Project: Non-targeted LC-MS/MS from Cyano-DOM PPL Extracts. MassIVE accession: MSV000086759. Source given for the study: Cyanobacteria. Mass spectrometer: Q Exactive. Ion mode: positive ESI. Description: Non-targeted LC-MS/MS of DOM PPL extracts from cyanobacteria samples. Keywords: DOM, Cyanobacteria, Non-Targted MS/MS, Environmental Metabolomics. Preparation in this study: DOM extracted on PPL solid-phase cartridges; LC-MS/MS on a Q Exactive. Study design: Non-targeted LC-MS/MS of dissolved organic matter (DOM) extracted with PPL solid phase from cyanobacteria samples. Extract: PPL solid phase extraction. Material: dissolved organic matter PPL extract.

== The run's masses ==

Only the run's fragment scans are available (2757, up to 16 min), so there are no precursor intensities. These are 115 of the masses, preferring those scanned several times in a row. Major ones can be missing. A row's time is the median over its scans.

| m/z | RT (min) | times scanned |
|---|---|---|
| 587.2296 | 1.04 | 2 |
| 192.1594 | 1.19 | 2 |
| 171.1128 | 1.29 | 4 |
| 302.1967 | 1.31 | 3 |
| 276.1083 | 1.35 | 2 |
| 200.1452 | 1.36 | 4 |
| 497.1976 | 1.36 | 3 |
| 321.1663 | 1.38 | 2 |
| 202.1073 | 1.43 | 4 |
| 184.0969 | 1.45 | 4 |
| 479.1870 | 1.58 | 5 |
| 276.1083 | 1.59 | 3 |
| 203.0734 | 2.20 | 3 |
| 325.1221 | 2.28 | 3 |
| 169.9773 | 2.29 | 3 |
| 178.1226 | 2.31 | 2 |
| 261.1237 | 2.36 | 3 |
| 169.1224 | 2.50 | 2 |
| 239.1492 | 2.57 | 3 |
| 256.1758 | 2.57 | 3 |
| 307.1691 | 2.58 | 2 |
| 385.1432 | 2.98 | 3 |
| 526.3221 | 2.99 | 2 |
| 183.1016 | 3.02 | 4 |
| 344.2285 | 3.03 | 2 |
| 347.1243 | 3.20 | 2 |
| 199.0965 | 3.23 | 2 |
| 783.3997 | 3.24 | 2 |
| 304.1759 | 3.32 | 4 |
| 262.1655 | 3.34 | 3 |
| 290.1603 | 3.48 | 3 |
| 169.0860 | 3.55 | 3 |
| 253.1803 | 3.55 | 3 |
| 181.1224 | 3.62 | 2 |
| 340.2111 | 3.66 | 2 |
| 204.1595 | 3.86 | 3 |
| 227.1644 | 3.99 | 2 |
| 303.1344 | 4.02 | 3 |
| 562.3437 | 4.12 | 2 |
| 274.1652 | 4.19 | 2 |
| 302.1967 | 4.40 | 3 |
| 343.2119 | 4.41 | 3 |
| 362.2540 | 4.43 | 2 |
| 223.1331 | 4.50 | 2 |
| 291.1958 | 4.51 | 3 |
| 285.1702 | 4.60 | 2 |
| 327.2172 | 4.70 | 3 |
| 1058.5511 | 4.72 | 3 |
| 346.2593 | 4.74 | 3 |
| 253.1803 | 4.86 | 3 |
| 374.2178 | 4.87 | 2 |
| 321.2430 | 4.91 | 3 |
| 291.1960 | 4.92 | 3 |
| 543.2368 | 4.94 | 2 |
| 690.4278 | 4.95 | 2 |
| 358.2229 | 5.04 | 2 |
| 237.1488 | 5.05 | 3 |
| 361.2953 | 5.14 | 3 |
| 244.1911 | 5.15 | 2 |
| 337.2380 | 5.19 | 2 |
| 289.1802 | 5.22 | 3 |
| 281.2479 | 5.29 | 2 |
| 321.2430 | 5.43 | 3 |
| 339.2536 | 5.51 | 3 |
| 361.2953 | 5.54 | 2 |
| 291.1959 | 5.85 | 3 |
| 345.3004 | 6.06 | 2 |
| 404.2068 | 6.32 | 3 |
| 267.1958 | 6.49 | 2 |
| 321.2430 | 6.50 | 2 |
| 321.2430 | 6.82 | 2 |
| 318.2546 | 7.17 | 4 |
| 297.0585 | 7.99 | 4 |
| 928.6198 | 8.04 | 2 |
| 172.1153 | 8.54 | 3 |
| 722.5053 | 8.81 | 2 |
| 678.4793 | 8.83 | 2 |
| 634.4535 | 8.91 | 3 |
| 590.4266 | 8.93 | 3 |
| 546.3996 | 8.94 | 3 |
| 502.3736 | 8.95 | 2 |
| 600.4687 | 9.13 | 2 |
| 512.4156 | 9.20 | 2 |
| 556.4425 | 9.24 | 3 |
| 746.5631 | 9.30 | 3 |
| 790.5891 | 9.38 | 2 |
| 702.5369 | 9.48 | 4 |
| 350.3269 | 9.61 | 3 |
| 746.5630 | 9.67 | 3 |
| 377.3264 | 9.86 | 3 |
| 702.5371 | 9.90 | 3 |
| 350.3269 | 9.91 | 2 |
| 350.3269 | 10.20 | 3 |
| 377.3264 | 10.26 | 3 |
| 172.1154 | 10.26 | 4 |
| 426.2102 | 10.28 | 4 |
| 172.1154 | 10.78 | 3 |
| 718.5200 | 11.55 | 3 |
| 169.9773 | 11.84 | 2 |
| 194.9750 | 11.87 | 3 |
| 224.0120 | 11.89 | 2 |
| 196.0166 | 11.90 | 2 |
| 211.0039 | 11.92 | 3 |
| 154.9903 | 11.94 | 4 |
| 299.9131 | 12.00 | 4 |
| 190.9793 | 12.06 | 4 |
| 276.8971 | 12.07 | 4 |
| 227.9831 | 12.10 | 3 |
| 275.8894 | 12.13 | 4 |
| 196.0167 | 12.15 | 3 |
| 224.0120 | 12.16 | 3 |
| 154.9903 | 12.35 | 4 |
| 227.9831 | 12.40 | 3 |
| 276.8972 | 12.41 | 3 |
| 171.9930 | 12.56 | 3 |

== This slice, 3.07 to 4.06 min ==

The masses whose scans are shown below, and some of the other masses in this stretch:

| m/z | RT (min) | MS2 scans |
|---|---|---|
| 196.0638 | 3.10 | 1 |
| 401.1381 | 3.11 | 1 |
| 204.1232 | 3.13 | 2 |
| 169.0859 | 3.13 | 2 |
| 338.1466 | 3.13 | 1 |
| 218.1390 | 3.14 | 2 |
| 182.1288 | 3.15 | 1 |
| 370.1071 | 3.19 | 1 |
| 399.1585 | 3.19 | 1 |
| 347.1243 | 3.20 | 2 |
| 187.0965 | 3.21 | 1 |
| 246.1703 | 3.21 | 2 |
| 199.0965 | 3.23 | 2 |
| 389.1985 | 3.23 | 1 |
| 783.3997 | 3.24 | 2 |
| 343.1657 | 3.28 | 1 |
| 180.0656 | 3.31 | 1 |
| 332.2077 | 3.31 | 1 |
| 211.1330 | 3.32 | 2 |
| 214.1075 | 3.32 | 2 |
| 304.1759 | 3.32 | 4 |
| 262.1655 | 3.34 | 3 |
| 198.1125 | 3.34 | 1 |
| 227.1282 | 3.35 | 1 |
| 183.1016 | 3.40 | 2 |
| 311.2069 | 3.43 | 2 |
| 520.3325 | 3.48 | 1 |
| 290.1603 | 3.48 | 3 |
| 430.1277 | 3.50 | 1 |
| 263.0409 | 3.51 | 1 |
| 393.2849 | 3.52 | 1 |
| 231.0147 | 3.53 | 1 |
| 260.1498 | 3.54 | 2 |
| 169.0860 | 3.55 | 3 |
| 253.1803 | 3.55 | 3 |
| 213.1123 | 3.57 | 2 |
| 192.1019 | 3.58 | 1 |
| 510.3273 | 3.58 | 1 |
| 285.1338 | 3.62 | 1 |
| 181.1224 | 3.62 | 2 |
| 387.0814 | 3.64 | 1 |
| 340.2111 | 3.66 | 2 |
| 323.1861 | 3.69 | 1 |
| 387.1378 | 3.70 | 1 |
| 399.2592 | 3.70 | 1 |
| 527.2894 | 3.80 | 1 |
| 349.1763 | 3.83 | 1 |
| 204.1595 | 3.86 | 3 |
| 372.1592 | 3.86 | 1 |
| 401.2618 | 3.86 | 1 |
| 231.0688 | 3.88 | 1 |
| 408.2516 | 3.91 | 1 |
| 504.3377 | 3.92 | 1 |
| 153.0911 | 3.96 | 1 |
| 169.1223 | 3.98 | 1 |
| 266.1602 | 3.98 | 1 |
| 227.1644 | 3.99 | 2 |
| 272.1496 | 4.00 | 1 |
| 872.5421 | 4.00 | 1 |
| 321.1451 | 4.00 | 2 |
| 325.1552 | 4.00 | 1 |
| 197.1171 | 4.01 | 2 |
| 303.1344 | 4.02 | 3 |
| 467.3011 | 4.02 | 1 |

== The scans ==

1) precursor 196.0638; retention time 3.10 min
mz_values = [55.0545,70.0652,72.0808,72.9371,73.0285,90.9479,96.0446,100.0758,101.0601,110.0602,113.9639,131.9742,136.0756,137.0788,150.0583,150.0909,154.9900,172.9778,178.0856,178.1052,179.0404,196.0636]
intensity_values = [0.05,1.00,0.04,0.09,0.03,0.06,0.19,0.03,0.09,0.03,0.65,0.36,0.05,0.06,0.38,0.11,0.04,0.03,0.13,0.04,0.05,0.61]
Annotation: C6H14NO4S+; most likely C6H13NO4S as [M+H]+. No structure assigned. Likely class: Carboxylic acids and derivatives.
Fragment ions: m/z 196.0636 precursor | m/z 150.0583 C5H12NO2S+ | m/z 101.0601 C5H9O2+ | m/z 96.0446 C5H6NO+ | m/z 72.0808 C4H10N+ | m/z 70.0652 C4H8N+ | m/z 55.0545 C4H7+
Chance of each structure for C6H13NO4S [M+H]+: 2-amino-5-methylsulfonylpentanoic acid, CS(=O)(=O)CCCC(N)C(=O)O (in silico) 0.08 | MES, O=S(=O)(O)CCN1CCOCC1 0.04 | none of these 0.88

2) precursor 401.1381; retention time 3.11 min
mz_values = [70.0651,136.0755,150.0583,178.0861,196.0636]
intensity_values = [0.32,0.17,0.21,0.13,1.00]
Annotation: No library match. Ranked ion formulas (unconfirmed): C17H25N2O7S+ 0.43. Fragments with one fitting formula: 70.0651 C4H8N+. Possible markers: 70.0651 (proline immonium).

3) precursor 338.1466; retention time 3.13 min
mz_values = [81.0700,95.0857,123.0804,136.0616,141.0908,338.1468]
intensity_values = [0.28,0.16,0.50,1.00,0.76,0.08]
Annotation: Best ion formula, uncertain: C14H20N5O5+.
Fragment ions: m/z 338.1468 precursor | m/z 141.0908 C8H13O2+ | m/z 136.0616 C5H6N5+ | m/z 123.0804 C8H11O+ | m/z 95.0857 C7H11+ | m/z 81.0700 C6H9+

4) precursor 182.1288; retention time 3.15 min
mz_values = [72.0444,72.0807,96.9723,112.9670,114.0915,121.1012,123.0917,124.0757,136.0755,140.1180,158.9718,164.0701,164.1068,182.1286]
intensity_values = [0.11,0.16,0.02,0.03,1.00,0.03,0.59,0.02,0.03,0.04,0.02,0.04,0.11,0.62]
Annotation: C9H16N3O+; most likely C9H15N3O as [M+H]+. No structure assigned.
Fragment ions: m/z 182.1286 precursor | m/z 140.1180 C7H14N3+ | m/z 123.0917 C7H11N2+ | m/z 114.0915 C6H12NO+ | m/z 72.0807 C4H10N+ | m/z 72.0444 C3H6NO+
Chance of each structure for C9H15N3O [M+H]+: CC(=O)NCCCCn1cccn1 (in silico) 0.15 | N-(4-imidazol-1-ylbutyl)acetamide, CC(=O)NCCCCn1ccnc1 0.11 | none of these 0.74

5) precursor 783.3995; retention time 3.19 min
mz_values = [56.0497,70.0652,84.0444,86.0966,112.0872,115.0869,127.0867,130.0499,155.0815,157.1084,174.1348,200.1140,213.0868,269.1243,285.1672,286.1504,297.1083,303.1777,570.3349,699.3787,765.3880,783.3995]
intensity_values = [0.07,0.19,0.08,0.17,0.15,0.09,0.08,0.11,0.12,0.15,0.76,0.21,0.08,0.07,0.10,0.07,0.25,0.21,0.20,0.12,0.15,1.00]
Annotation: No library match. No formula scored well. Losses from the precursor: H2O to 765.3880. Fragments with one fitting formula: 174.1348 C6H16N5O+, 130.0499 C5H8NO3+, 115.0869 C5H11N2O+, 86.0966 C5H12N+, 84.0444 C4H6NO+, 70.0652 C4H8N+, 56.0497 C3H6N+. Possible markers: 86.0966 (leucine or isoleucine immonium), 70.0652 (proline immonium).

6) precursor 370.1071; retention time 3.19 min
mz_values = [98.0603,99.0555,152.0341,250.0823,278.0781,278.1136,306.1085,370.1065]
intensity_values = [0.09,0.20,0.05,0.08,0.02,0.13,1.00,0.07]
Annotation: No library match. Ranked ion formulas (unconfirmed): C15H20N3O6S+ 0.79. If right, neutral C15H19N3O6S, [M+H]+. Under C15H20N3O6S+: assigned ions: 306.1085 C14H16N3O5+, 278.1136 C13H16N3O4+, 250.0823 C11H12N3O4+, 152.0341 C7H6NO3+, 99.0555 C4H7N2O+, 98.0603 C5H8NO+.

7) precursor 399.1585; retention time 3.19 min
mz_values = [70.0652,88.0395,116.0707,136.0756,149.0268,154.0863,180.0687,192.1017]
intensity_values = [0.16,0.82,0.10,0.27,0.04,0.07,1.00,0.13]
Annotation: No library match. Ranked ion formulas (unconfirmed): C18H27N2O6S+ 0.46; C21H24ClN4O2+ 0.21. Fragments with one fitting formula: 116.0707 C5H10NO2+, 88.0395 C3H6NO2+, 70.0652 C4H8N+. Possible markers: 70.0652 (proline immonium).

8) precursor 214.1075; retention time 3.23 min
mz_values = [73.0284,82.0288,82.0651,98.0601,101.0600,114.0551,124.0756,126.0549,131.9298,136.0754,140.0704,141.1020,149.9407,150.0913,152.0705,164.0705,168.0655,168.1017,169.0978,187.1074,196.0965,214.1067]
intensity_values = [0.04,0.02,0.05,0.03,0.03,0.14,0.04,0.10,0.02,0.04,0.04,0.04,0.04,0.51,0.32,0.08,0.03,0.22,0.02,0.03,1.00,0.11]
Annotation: C10H16NO4+; most likely C10H15NO4 as [M+H]+. No structure assigned.
Fragment ions: m/z 214.1067 precursor | m/z 196.0965 C10H14NO3+ | m/z 168.1017 C9H14NO2+ | m/z 164.0705 C9H10NO2+ | m/z 152.0705 C8H10NO2+ | m/z 150.0913 C9H12NO+ | m/z 136.0754 C8H10NO+ | m/z 126.0549 C6H8NO2+ | m/z 124.0756 C7H10NO+ | m/z 114.0551 C5H8NO2+ | m/z 82.0651 C5H8N+

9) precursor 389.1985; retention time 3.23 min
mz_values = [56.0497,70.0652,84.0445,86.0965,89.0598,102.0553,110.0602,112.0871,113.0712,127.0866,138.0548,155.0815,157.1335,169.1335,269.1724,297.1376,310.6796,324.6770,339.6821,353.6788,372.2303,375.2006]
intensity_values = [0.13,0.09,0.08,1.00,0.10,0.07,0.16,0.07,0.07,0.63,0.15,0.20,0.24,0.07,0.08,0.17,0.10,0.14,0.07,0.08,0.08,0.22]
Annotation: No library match. No formula scored well. Fragments with one fitting formula: 113.0712 C5H9N2O+, 110.0602 C6H8NO+, 102.0553 C4H8NO2+, 89.0598 C4H9O2+, 86.0965 C5H12N+, 84.0445 C4H6NO+, 70.0652 C4H8N+, 56.0497 C3H6N+. Possible markers: 86.0965 (leucine or isoleucine immonium).

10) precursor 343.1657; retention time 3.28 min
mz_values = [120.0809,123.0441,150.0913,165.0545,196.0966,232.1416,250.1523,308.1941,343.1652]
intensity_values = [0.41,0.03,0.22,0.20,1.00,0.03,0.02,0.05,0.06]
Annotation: C19H23N2O4+; most likely C19H22N2O4 as [M+H]+. No structure assigned.
Fragment ions: m/z 343.1652 precursor | m/z 196.0966 C10H14NO3+ | m/z 165.0545 C9H9O3+ | m/z 150.0913 C9H12NO+ | m/z 120.0809 C8H10N+
Chance of each structure for C19H22N2O4 [M+H]+: CN(C(=O)C(N)Cc1ccccc1)C(Cc1ccc(O)cc1)C(=O)O (in silico) 0.13 | none of these 0.87

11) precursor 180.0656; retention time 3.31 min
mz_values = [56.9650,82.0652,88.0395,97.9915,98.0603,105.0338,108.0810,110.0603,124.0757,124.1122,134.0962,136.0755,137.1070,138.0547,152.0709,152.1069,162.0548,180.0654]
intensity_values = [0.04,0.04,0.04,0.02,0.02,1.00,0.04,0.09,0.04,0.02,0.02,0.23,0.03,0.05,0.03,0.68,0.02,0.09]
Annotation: C9H10NO3+; most likely C9H9NO3 as [M+H]+. No structure assigned. Likely class: Benzene and substituted derivatives.
Fragment ions: m/z 180.0654 precursor | m/z 138.0547 C7H8NO2+ | m/z 136.0755 C8H10NO+ | m/z 110.0603 C6H8NO+ | m/z 105.0338 C7H5O+ | m/z 88.0395 C3H6NO2+
Chance of each structure for C9H9NO3 [M+H]+: Hippuric acid, O=C(O)CNC(=O)c1ccccc1 0.43 | O=C(O)CNC=C1C=CC=CC1=O 0.03 | none of these 0.54

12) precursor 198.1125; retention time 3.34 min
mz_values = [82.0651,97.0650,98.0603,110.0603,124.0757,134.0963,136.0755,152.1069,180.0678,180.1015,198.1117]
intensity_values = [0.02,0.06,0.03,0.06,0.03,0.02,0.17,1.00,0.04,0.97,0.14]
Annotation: C10H16NO3+; most likely C10H15NO3 as [M+H]+. No structure assigned.
Fragment ions: m/z 198.1117 precursor | m/z 180.1015 C10H14NO2+ | m/z 152.1069 C9H14NO+ | m/z 136.0755 C8H10NO+ | m/z 110.0603 C6H8NO+ | m/z 97.0650 C6H9O+

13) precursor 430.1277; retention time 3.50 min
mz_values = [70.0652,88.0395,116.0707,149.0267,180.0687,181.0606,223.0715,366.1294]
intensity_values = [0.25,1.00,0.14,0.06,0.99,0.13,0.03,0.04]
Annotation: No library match. Ranked ion formulas (unconfirmed): C17H24N3O8S+ 0.55. If right, neutral C17H23N3O8S, [M+H]+. Under C17H24N3O8S+: peaks explained: 366.1294 C16H20N3O7+, 181.0606 C8H9N2O3+, 180.0687 C6H14NO3S+, 149.0267 C5H9O3S+, 116.0707 C5H10NO2+, 88.0395 C3H6NO2+, 70.0652 C4H8N+.

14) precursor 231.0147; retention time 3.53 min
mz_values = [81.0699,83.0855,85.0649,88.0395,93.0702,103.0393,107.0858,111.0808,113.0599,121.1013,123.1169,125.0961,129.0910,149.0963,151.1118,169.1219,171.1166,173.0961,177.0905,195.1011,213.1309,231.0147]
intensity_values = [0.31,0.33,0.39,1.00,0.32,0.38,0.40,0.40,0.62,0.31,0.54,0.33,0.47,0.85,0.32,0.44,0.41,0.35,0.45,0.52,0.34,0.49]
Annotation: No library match. No formula scored well. Fragments with one fitting formula: 88.0395 C3H6NO2+.

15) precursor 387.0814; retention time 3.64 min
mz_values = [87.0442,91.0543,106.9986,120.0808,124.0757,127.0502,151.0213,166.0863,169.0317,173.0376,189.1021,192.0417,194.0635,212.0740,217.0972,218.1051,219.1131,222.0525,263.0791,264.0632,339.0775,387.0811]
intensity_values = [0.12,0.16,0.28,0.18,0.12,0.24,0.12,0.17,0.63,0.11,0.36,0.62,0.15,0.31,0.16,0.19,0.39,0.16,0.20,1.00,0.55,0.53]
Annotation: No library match. No formula scored well. Losses from the precursor: CH4S to 339.0775. Fragments with one fitting formula: 127.0502 C5H7N2O2+, 120.0808 C8H10N+, 91.0543 C7H7+, 87.0442 C4H7O2+. Possible markers: 120.0808 (phenylalanine immonium), 91.0543 (benzyl or tropylium).

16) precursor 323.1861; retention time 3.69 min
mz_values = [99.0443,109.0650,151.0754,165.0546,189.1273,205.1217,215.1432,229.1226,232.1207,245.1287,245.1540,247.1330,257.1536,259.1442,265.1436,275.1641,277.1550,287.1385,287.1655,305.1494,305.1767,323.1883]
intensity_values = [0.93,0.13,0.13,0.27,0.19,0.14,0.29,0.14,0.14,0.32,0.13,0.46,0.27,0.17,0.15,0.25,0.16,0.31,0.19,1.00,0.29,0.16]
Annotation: Best ion formula, uncertain: C18H27O5+. This scan alone may not settle the call.
Fragment ions: m/z 323.1883 precursor | m/z 287.1655 C18H23O3+ | m/z 275.1641 C17H23O3+ | m/z 265.1436 C15H21O4+ | m/z 257.1536 C17H21O2+ | m/z 247.1330 C15H19O3+ | m/z 245.1540 C16H21O2+ | m/z 229.1226 C15H17O2+ | m/z 215.1432 C15H19O+ | m/z 205.1217 C13H17O2+ | m/z 189.1273 C13H17O+ | m/z 165.0546 C9H9O3+ | m/z 151.0754 C9H11O2+ | m/z 109.0650 C7H9O+ | m/z 99.0443 C5H7O2+

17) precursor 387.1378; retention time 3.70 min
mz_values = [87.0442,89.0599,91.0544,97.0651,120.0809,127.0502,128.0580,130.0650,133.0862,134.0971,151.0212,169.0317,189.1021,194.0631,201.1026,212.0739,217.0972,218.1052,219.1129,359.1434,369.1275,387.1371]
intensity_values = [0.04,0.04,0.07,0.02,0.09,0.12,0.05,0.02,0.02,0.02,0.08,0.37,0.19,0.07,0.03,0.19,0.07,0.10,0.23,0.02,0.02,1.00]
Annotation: C20H23N2O4S+; most likely C20H22N2O4S as [M+H]+. No structure assigned.
Fragment ions: m/z 387.1371 precursor | m/z 369.1275 C20H21N2O3S+ | m/z 359.1434 C19H23N2O3S+ | m/z 219.1129 C12H15N2O2+ | m/z 218.1052 C12H14N2O2+• | m/z 217.0972 C12H13N2O2+ | m/z 212.0739 C10H14NO2S+ | m/z 201.1026 C12H13N2O+ | m/z 194.0631 C10H12NOS+ | m/z 189.1021 C11H13N2O+ | m/z 169.0317 C8H9O2S+ | m/z 151.0212 C8H7OS+ | m/z 134.0971 C9H12N+ | m/z 130.0650 C9H8N+ | m/z 127.0502 C5H7N2O2+ | m/z 120.0809 C8H10N+ | m/z 97.0651 C6H9O+ | m/z 91.0544 C7H7+ | m/z 87.0442 C4H7O2+

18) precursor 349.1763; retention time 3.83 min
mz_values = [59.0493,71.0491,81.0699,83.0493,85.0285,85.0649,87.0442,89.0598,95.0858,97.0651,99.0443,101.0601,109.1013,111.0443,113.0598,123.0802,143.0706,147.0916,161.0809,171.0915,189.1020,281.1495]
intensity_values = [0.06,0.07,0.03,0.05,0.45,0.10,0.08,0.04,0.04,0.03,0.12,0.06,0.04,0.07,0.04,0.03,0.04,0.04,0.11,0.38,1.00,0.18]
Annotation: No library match. Ranked ion formulas (unconfirmed): C18H25N2O5+ 0.50. If right, neutral C18H24N2O5, [M+H]+. Under C18H25N2O5+: fragments: 281.1495 C14H21N2O4+, 189.1020 C11H13N2O+, 171.0915 C11H11N2+, 161.0809 C7H13O4+, 147.0916 C9H11N2+, 143.0706 C7H11O3+, 111.0443 C6H7O2+, 101.0601 C5H9O2+, 99.0443 C5H7O2+, 95.0858 C7H11+, 87.0442 C4H7O2+, 85.0649 C5H9O+, 85.0285 C4H5O2+, 83.0493 C5H7O+, 71.0491 C4H7O+, 59.0493 C3H7O+.

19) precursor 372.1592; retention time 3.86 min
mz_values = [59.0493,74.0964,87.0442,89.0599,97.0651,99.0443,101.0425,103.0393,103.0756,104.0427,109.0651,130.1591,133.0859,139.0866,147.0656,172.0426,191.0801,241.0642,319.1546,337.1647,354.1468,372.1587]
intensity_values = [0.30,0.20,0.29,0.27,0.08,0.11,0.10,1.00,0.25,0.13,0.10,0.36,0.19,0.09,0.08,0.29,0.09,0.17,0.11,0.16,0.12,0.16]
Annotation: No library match. Ranked ion formulas (unconfirmed): C16H26N3O5S+ 0.70. If right, neutral C16H25N3O5S, [M+H]+. Under C16H26N3O5S+: fragment formulas: 354.1468 C16H24N3O4S+, 241.0642 C10H13N2O3S+, 172.0426 C7H10NO2S+, 147.0656 C6H11O4+, 139.0866 C7H11N2O+, 133.0859 C6H13O3+, 130.1591 C8H20N+, 109.0651 C7H9O+, 103.0756 C5H11O2+, 103.0393 C4H7O3+, 101.0425 C5H9S+, 99.0443 C5H7O2+, 97.0651 C6H9O+, 89.0599 C4H9O2+, 87.0442 C4H7O2+, 74.0964 C4H12N+, 59.0493 C3H7O+.

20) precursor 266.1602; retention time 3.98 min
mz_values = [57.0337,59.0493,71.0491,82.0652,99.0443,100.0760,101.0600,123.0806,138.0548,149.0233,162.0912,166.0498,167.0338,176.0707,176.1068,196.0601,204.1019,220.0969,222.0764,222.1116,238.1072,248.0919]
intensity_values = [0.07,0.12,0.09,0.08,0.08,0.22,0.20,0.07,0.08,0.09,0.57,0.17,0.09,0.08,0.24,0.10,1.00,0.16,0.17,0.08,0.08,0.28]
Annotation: Ion formula C11H24NO6+; adduct and structure open. This scan alone may not settle the call. Some main peaks are unassigned, so the spectrum may be mixed.

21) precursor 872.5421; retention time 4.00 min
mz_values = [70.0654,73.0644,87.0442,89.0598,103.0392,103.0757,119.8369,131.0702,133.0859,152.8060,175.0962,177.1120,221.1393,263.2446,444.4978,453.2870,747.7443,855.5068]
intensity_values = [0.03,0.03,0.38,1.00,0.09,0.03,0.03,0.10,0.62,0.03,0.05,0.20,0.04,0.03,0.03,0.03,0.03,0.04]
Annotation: Likely OCCOCCOCCOCCOCCOCCOCCOCCOCCOCCOCCOCCOCCOCCOCCOCCOCCOCCOCCO (C38H78O20, [M+NH4]+). Likely class: Organooxygen compounds.
Fragment ions: m/z 177.1120 C8H17O4+ (piece *CCOCCOCCOCCO) | m/z 175.0962 C8H15O4+ | m/z 133.0859 C6H13O3+ (piece *CCOCCOCCO) | m/z 131.0702 C6H11O3+ | m/z 103.0392 C4H7O3+ | m/z 89.0598 C4H9O2+ (piece *CCOCCO) | m/z 87.0442 C4H7O2+
Chance of each structure for C38H78O20 [M+NH4]+: OCCOCCOCCOCCOCCOCCOCCOCCOCCOCCOCCOCCOCCOCCOCCOCCOCCOCCOCCO 0.72 | none of these 0.28

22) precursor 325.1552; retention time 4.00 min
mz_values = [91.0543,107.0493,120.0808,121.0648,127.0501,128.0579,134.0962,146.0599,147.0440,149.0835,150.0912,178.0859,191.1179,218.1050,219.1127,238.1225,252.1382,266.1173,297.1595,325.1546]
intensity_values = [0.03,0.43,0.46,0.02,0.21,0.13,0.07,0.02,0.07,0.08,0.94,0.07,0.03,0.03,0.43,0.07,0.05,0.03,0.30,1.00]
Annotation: Tentatively Cyclo(Phenylalanyl-N-methyltyrosyl), CN1C(=O)C(Cc2ccccc2)NC(=O)C1Cc1ccc(O)cc1 or a related isomer (C19H20N2O3, [M+H]+).
Fragment ions: m/z 325.1546 precursor | m/z 297.1595 C18H21N2O2+ | m/z 252.1382 C17H18NO+ | m/z 238.1225 C16H16NO+ | m/z 219.1127 C12H15N2O2+ | m/z 178.0859 C10H12NO2+ | m/z 150.0912 C9H12NO+ | m/z 147.0440 C9H7O2+ | m/z 134.0962 C9H12N+ | m/z 127.0501 C5H7N2O2+ | m/z 120.0808 C8H10N+ | m/z 107.0493 C7H7O+

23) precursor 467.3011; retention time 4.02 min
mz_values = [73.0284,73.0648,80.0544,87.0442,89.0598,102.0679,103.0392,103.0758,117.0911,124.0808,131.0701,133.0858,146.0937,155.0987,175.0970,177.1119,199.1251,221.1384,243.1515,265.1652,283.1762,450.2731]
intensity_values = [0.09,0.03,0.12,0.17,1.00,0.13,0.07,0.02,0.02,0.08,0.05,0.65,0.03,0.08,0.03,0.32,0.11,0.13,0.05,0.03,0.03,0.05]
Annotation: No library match. No formula scored well. Fragments with one fitting formula: 103.0392 C4H7O3+, 89.0598 C4H9O2+, 87.0442 C4H7O2+, 73.0284 C3H5O2+. Possible markers: 89.0598 (polyethylene glycol unit).

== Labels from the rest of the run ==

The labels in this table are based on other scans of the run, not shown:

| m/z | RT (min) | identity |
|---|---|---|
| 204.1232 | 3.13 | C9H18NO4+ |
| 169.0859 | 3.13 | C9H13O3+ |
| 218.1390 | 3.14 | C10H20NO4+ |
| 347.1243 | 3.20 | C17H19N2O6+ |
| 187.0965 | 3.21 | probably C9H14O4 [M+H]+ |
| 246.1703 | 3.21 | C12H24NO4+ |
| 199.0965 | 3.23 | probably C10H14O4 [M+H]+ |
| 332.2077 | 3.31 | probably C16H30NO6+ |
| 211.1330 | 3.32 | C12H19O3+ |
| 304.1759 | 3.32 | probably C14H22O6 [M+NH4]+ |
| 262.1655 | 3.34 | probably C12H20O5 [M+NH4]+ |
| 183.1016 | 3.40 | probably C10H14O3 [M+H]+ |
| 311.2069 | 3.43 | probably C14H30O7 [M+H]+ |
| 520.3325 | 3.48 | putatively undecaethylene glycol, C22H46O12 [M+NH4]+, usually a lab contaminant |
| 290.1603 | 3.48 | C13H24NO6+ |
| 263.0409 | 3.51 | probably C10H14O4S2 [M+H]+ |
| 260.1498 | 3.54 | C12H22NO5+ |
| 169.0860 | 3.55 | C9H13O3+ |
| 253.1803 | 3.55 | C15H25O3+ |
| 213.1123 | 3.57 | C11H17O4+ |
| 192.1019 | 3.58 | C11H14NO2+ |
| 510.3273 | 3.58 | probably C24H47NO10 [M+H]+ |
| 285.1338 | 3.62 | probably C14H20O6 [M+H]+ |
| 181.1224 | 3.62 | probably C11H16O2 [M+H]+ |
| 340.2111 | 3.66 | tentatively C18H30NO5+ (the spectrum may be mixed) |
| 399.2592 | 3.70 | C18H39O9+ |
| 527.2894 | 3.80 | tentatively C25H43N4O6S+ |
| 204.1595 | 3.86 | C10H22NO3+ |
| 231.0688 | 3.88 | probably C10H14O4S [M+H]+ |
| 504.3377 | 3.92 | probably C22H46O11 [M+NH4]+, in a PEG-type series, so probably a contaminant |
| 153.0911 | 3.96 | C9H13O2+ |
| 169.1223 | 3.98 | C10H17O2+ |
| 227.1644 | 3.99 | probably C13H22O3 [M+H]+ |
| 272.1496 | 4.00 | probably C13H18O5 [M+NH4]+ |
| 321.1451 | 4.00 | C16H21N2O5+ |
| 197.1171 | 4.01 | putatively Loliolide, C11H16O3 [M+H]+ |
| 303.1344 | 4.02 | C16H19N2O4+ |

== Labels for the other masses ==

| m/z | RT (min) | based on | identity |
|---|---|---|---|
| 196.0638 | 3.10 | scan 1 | probably C6H13NO4S [M+H]+ |
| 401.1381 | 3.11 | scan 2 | no label |
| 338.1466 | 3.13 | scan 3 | tentatively C14H20N5O5+ |
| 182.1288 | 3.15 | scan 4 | probably C9H15N3O [M+H]+ |
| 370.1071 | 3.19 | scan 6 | no label |
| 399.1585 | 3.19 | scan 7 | no label |
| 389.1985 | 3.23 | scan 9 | no label |
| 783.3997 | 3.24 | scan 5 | no label |
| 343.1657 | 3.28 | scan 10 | probably C19H22N2O4 [M+H]+ |
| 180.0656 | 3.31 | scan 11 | probably C9H9NO3 [M+H]+ |
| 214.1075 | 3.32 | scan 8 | probably C10H15NO4 [M+H]+ |
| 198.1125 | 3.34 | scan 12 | probably C10H15NO3 [M+H]+ |
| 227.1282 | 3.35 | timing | probably [M+H-H2O]+ of the molecule that gives 262.1655 (C12H20O5) |
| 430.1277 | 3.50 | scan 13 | no label |
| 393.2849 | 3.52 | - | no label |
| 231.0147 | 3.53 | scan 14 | no label |
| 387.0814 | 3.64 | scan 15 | no label |
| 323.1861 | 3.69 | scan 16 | tentatively C18H27O5+ |
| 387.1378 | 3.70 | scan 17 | probably C20H22N2O4S [M+H]+ |
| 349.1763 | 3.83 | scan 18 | no label |
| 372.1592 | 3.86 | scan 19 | no label |
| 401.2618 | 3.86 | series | probably an ethoxylated polymer, in a series with steps of C2H4O |
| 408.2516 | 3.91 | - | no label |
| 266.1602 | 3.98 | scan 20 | probably C11H24NO6+ (the spectrum may be mixed) |
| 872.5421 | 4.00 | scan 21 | likely OCCOCCOCCOCCOCCOCCOCCOCCOCCOCCOCCOCCOCCOCCOCCOCCOCCOCCOCCO, C38H78O20 [M+NH4]+, usually a lab contaminant |
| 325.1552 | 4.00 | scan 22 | tentatively Cyclo(Phenylalanyl-N-methyltyrosyl) or an isomer, C19H20N2O3 [M+H]+ |
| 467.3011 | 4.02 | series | probably an ethoxylated polymer, in a series with steps of C2H4O |

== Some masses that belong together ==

- At 3.34 min, 2 masses probably come from one molecule, C12H20O5: 262.1655 [M+NH4]+ and 227.1282 [M+H-H2O]+.